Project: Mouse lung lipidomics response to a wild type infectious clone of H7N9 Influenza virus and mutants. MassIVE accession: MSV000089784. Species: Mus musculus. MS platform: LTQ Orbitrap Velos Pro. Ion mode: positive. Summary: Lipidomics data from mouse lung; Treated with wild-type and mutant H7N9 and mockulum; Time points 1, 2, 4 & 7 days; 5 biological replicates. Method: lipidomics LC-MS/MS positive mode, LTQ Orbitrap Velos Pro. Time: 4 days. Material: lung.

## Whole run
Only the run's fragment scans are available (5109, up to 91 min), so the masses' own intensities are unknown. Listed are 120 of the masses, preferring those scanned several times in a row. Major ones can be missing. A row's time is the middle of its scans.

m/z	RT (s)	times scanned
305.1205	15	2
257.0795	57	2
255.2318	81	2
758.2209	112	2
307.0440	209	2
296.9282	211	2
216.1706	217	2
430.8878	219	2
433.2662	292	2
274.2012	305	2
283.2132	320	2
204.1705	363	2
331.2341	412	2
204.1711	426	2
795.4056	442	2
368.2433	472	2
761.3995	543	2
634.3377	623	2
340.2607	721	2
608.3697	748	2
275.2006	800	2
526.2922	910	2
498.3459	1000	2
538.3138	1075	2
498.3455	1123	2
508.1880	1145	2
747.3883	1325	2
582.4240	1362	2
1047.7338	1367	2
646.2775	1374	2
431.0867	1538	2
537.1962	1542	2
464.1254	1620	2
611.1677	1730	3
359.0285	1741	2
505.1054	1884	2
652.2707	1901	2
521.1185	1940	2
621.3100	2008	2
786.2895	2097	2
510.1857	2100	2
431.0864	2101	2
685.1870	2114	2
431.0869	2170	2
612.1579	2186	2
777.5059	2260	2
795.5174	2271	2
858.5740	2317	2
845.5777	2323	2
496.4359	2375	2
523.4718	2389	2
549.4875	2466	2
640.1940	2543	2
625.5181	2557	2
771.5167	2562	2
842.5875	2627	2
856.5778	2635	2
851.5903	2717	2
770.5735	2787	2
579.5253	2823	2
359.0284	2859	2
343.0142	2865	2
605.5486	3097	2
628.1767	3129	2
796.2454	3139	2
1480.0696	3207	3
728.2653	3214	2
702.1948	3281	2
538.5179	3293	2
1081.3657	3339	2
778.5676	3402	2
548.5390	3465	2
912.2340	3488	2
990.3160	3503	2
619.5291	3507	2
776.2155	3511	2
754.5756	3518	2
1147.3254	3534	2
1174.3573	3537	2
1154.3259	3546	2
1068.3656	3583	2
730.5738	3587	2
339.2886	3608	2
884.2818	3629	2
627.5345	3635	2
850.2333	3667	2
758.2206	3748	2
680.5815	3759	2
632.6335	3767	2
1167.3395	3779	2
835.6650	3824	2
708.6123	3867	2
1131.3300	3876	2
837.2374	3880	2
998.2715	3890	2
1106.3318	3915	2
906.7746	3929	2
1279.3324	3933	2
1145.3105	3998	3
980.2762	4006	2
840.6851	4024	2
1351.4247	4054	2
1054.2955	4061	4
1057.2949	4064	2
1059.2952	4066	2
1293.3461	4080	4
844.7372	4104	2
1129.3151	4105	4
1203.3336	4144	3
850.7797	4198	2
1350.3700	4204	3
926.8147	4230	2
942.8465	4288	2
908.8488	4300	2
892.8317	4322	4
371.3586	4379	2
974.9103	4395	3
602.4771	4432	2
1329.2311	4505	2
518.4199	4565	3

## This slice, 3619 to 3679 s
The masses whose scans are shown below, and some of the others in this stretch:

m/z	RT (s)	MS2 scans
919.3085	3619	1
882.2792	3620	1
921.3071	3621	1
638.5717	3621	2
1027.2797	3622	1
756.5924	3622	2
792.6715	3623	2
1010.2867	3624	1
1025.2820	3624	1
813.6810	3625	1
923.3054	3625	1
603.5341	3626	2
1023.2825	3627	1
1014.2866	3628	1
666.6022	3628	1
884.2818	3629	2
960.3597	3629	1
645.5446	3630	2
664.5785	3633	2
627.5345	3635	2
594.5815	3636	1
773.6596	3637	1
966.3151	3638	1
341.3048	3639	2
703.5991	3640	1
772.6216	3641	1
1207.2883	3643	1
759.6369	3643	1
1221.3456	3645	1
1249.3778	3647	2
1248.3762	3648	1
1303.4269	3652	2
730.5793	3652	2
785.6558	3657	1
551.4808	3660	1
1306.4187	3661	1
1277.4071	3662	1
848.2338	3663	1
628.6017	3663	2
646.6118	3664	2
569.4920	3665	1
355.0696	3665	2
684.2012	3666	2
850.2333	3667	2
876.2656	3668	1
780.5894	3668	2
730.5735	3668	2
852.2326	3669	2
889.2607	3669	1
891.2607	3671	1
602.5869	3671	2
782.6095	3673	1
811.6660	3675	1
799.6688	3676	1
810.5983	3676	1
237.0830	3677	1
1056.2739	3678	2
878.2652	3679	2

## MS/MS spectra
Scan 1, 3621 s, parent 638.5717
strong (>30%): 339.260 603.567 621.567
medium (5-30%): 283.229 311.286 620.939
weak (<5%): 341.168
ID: Ion formula C39H76NO5+; adduct and structure open. This scan alone may not settle the call. Some main peaks are unassigned, so the spectrum may be mixed.

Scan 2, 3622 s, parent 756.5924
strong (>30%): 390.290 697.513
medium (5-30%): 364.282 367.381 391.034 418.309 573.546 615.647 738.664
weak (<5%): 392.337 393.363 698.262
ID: Ion formula C43H83NO7P+; adduct and structure open. Class: Glycerophospholipids. This scan alone may not settle the call.
Assigned peaks:
418.309 C22H45NO4P+

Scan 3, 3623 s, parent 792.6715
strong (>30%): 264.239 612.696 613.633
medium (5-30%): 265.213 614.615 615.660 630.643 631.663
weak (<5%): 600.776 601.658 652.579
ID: Ion formula C48H90NO7+; adduct and structure open. This scan alone may not settle the call.

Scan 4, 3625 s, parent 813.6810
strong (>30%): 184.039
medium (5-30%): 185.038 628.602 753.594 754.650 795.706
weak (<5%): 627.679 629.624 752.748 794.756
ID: A weak lead: SM 42:2;O2, C47H93N2O6P, [M+H]+.
Assigned peaks:
184.039 C11H6NO2+
628.602 C42H78NO2+
754.650 C45H89NO5P+ (C2H5NO lost)

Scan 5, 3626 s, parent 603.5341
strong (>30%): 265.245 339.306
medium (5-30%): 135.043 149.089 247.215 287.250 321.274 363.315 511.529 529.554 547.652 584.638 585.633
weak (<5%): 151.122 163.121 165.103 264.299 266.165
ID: Ion formula C39H71O4+; adduct and structure open. This scan alone may not settle the call. Some main peaks are unassigned, so the spectrum may be mixed.

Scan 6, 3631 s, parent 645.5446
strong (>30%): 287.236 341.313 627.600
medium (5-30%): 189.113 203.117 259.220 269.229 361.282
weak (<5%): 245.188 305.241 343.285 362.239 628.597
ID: Likely formula C41H72O5 ([M+H]+, ion C41H73O5+).

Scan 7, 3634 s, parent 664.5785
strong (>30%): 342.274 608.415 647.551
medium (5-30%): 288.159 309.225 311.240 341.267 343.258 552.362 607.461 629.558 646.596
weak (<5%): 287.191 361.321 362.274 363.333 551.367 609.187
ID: Ion formula probably C41H76NO5+. What was isolated is the M+2 isotope of that ion.

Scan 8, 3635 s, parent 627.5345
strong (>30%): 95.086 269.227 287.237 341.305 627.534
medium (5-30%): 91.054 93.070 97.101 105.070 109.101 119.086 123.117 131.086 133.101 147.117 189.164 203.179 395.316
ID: Comes out with scan 6, and together they fit one molecule, C41H72O5, as [M+H]+ there and [M+H-H2O]+ here. The ion is then C41H71O4+.
Assigned peaks:
91.054 C7H7+
93.070 C7H9+
95.086 C7H11+
97.101 C7H13+
105.070 C8H9+
109.101 C8H13+
119.086 C9H11+
123.117 C9H15+
131.086 C10H11+
133.101 C10H13+
147.117 C11H15+
189.164 C14H21+
203.179 C15H23+
269.227 C20H29+
287.237 C20H31O+
341.305 C21H41O3+
395.316 C24H43O4+
627.534 precursor

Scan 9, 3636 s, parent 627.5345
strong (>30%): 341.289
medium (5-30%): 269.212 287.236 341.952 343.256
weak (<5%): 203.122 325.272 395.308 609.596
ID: Appears at about the same time as scan 6, and the two masses fit one molecule, C41H72O5, as [M+H]+ there and [M+H-H2O]+ here. So this ion is probably C41H71O4+.

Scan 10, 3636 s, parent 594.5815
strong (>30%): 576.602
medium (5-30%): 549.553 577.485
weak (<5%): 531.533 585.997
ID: Ion formula C38H76NO3+; adduct and structure open. This scan alone may not settle the call. Some main peaks are unassigned, so the spectrum may be mixed.

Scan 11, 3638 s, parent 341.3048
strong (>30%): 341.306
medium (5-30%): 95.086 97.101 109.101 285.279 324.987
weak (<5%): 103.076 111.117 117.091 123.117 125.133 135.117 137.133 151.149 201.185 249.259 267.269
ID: Ion formula C21H41O3+; adduct and structure open. Class: Glycerolipids. Possibly formed in the source.
Assigned peaks:
95.086 C7H11+
97.101 C7H13+
103.076 C5H11O2+
109.101 C8H13+
111.117 C8H15+
117.091 C6H13O2+
123.117 C9H15+
125.133 C9H17+
135.117 C10H15+
137.133 C10H17+
151.149 C11H19+ (C10H22O3 lost)
201.185 C12H25O2+ (C9H16O lost)
267.269 C18H35O+ (C3H6O2 lost)
285.279 C18H37O2+ (C3H4O lost)
341.306 precursor

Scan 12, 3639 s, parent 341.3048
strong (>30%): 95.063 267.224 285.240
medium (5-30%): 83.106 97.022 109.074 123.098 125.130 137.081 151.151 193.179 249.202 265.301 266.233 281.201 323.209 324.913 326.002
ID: Ion formula C21H41O3+; adduct and structure open. This scan alone may not settle the call. Some main peaks are unassigned, so the spectrum may be mixed.

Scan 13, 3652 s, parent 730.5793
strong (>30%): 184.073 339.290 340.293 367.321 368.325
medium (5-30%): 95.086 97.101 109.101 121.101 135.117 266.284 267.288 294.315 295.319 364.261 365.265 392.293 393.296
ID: By mass alone: 135.117 C10H15+, 121.101 C9H13+, 109.101 C8H13+, 97.101 C7H13+, 95.086 C7H11+. No confident formula. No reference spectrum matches.

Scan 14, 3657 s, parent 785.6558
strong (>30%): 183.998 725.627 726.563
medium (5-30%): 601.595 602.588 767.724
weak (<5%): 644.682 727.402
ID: Ion formula probably C45H90N2O6P+. This scan alone may not settle the call.

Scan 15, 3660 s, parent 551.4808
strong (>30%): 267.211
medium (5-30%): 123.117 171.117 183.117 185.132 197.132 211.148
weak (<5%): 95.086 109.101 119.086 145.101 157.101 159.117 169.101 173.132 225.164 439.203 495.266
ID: Ion formula probably C38H63O2+.
Assigned peaks:
95.086 C7H11+
109.101 C8H13+
123.117 C9H15+
157.101 C12H13+
171.117 C13H15+
183.117 C14H15+
185.132 C14H17+
197.132 C15H17+
211.148 C16H19+
267.211 C20H27+
Possible structures for C38H62O2 [M+H]+ (probability):
0.18 CCCCCCCCCCCCCCCCCC(=O)OCC=C(C)C=CC=C(C)C=CC1=C(C)C=CCC1(C)C (in silico)
0.82 not listed

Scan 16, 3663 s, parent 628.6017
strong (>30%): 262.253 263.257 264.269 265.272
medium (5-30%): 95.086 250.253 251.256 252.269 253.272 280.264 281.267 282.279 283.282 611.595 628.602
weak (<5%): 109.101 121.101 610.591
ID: Lipid: Cer 42:3;O2 (C42H79NO3, [M+H-H2O]+).
Assigned peaks:
95.086 C7H11+
250.253 C17H32N+
252.269 C17H34N+
262.253 C18H32N+
264.269 C18H34N+
280.264 C18H34NO+
282.279 C18H36NO+
628.602 precursor

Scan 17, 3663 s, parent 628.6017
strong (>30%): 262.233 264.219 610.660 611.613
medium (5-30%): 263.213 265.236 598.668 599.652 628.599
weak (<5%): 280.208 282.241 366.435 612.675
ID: Ion formula C42H78NO2+; adduct and structure open. This scan alone may not settle the call. Some main peaks are unassigned, so the spectrum may be mixed.

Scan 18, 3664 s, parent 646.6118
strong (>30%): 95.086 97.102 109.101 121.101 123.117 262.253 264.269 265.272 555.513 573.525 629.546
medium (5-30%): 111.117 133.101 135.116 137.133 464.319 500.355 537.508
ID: A weak lead: Cer 42:3;O2, C42H79NO3, [M+H]+.
Assigned peaks:
95.086 C7H11+
97.102 C7H13+
109.101 C8H13+
111.117 C8H15+
121.101 C9H13+
123.117 C9H15+
133.101 C10H13+
137.133 C10H17+
262.253 C18H32N+
264.269 C18H34N+
573.525 C38H69O3+ (C4H11N lost)

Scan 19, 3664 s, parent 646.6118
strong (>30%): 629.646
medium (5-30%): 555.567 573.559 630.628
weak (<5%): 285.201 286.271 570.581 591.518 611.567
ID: Ion formula C42H80NO3+; adduct and structure open. This scan alone may not settle the call. Some main peaks are unassigned, so the spectrum may be mixed.

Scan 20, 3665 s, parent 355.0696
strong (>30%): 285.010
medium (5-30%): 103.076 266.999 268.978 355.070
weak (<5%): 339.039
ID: Likely siloxane background ion.

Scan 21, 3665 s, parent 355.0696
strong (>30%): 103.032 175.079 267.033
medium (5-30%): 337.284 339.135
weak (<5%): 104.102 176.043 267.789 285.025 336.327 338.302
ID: Likely siloxane background ion. This scan alone may not settle the call.

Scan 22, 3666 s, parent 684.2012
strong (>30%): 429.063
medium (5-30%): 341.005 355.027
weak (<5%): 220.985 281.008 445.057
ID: Likely siloxane background ion. This scan alone may not settle the call.

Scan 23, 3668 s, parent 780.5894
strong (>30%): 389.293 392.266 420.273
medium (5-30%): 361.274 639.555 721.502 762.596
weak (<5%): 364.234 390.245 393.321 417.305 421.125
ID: Ion formula probably C45H83NO7P+.

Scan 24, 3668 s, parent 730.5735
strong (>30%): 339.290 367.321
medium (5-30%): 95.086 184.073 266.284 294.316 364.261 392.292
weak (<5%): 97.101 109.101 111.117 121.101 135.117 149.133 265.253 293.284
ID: Ion formula C41H81NO7P+; adduct and structure open. Class: Glycerophospholipids.
Assigned peaks:
95.086 C7H11+
109.101 C8H13+
121.101 C9H13+
135.117 C10H15+
184.073 C5H15NO4P+
266.284 C18H36N+
294.316 C20H40N+
339.290 C21H39O3+
364.261 C18H39NO4P+
367.321 C23H43O3+
392.292 C20H43NO4P+

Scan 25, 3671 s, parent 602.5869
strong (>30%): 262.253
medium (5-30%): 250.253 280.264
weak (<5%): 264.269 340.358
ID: Ion formula C40H76NO2+; adduct and structure open. Class: Fatty Acyls.
Assigned peaks:
250.253 C17H32N+
262.253 C18H32N+
280.264 C18H34NO+

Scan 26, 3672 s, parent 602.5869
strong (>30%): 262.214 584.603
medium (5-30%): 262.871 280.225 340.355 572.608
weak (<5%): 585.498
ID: Ion formula C40H76NO2+; adduct and structure open. This scan alone may not settle the call. Some main peaks are unassigned, so the spectrum may be mixed.

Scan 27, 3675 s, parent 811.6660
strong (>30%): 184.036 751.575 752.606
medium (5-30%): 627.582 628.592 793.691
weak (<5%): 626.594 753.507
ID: A weak lead: SM 42:3;O2, C47H91N2O6P, [M+H]+.

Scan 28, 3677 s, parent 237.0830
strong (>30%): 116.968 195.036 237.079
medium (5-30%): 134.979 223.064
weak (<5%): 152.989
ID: Likely inorganic or metal-containing ion.

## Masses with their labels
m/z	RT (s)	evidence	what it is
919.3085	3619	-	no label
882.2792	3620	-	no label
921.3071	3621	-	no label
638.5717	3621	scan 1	probably C39H76NO5+ (the spectrum may be mixed)
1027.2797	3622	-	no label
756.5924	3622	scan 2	probably C43H83NO7P+
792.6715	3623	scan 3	probably C48H90NO7+
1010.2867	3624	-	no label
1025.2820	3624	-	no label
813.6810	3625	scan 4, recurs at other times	tentatively SM 42:2;O2, C47H93N2O6P [M+H]+ (perhaps background, or a peak's tail)
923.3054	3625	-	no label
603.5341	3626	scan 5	probably C39H71O4+ (the spectrum may be mixed)
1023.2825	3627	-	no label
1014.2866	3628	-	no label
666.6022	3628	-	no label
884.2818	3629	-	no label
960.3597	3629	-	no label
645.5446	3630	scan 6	probably C41H72O5 [M+H]+
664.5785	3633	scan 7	perhaps an isotope peak of C41H76NO5+
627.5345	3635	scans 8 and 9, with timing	probably [M+H-H2O]+ of the molecule that gives 645.5446 (C41H72O5)
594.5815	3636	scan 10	probably C38H76NO3+ (the spectrum may be mixed)
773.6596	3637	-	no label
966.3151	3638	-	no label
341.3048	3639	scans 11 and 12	C21H41O3+
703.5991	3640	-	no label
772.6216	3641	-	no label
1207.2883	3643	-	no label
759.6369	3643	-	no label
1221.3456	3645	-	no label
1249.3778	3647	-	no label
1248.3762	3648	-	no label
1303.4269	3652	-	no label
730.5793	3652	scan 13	no label
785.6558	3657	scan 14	tentatively C45H90N2O6P+
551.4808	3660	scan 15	tentatively C38H63O2+
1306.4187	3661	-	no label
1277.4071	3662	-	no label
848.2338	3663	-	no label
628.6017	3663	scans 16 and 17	Cer 42:3;O2, C42H79NO3 [M+H-H2O]+
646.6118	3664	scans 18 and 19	tentatively Cer 42:3;O2, C42H79NO3 [M+H]+
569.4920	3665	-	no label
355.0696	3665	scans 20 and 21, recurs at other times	probably a siloxane background ion (perhaps background, or a peak's tail)
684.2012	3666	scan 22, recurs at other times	probably a siloxane background ion (perhaps background, or a peak's tail)
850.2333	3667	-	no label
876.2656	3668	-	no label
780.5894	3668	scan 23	tentatively C45H83NO7P+
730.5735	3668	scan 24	C41H81NO7P+
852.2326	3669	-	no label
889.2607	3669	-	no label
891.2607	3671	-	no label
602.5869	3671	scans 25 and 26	C40H76NO2+
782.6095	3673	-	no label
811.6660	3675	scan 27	tentatively SM 42:3;O2, C47H91N2O6P [M+H]+
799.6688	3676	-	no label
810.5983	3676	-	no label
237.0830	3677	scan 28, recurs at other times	probably an inorganic or metal-containing ion (perhaps background, or a peak's tail)
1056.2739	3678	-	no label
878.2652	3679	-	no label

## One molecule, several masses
- At 3630 s, 2 masses probably come from one molecule, C41H72O5: 645.5446 [M+H]+ and 627.5345 [M+H-H2O]+.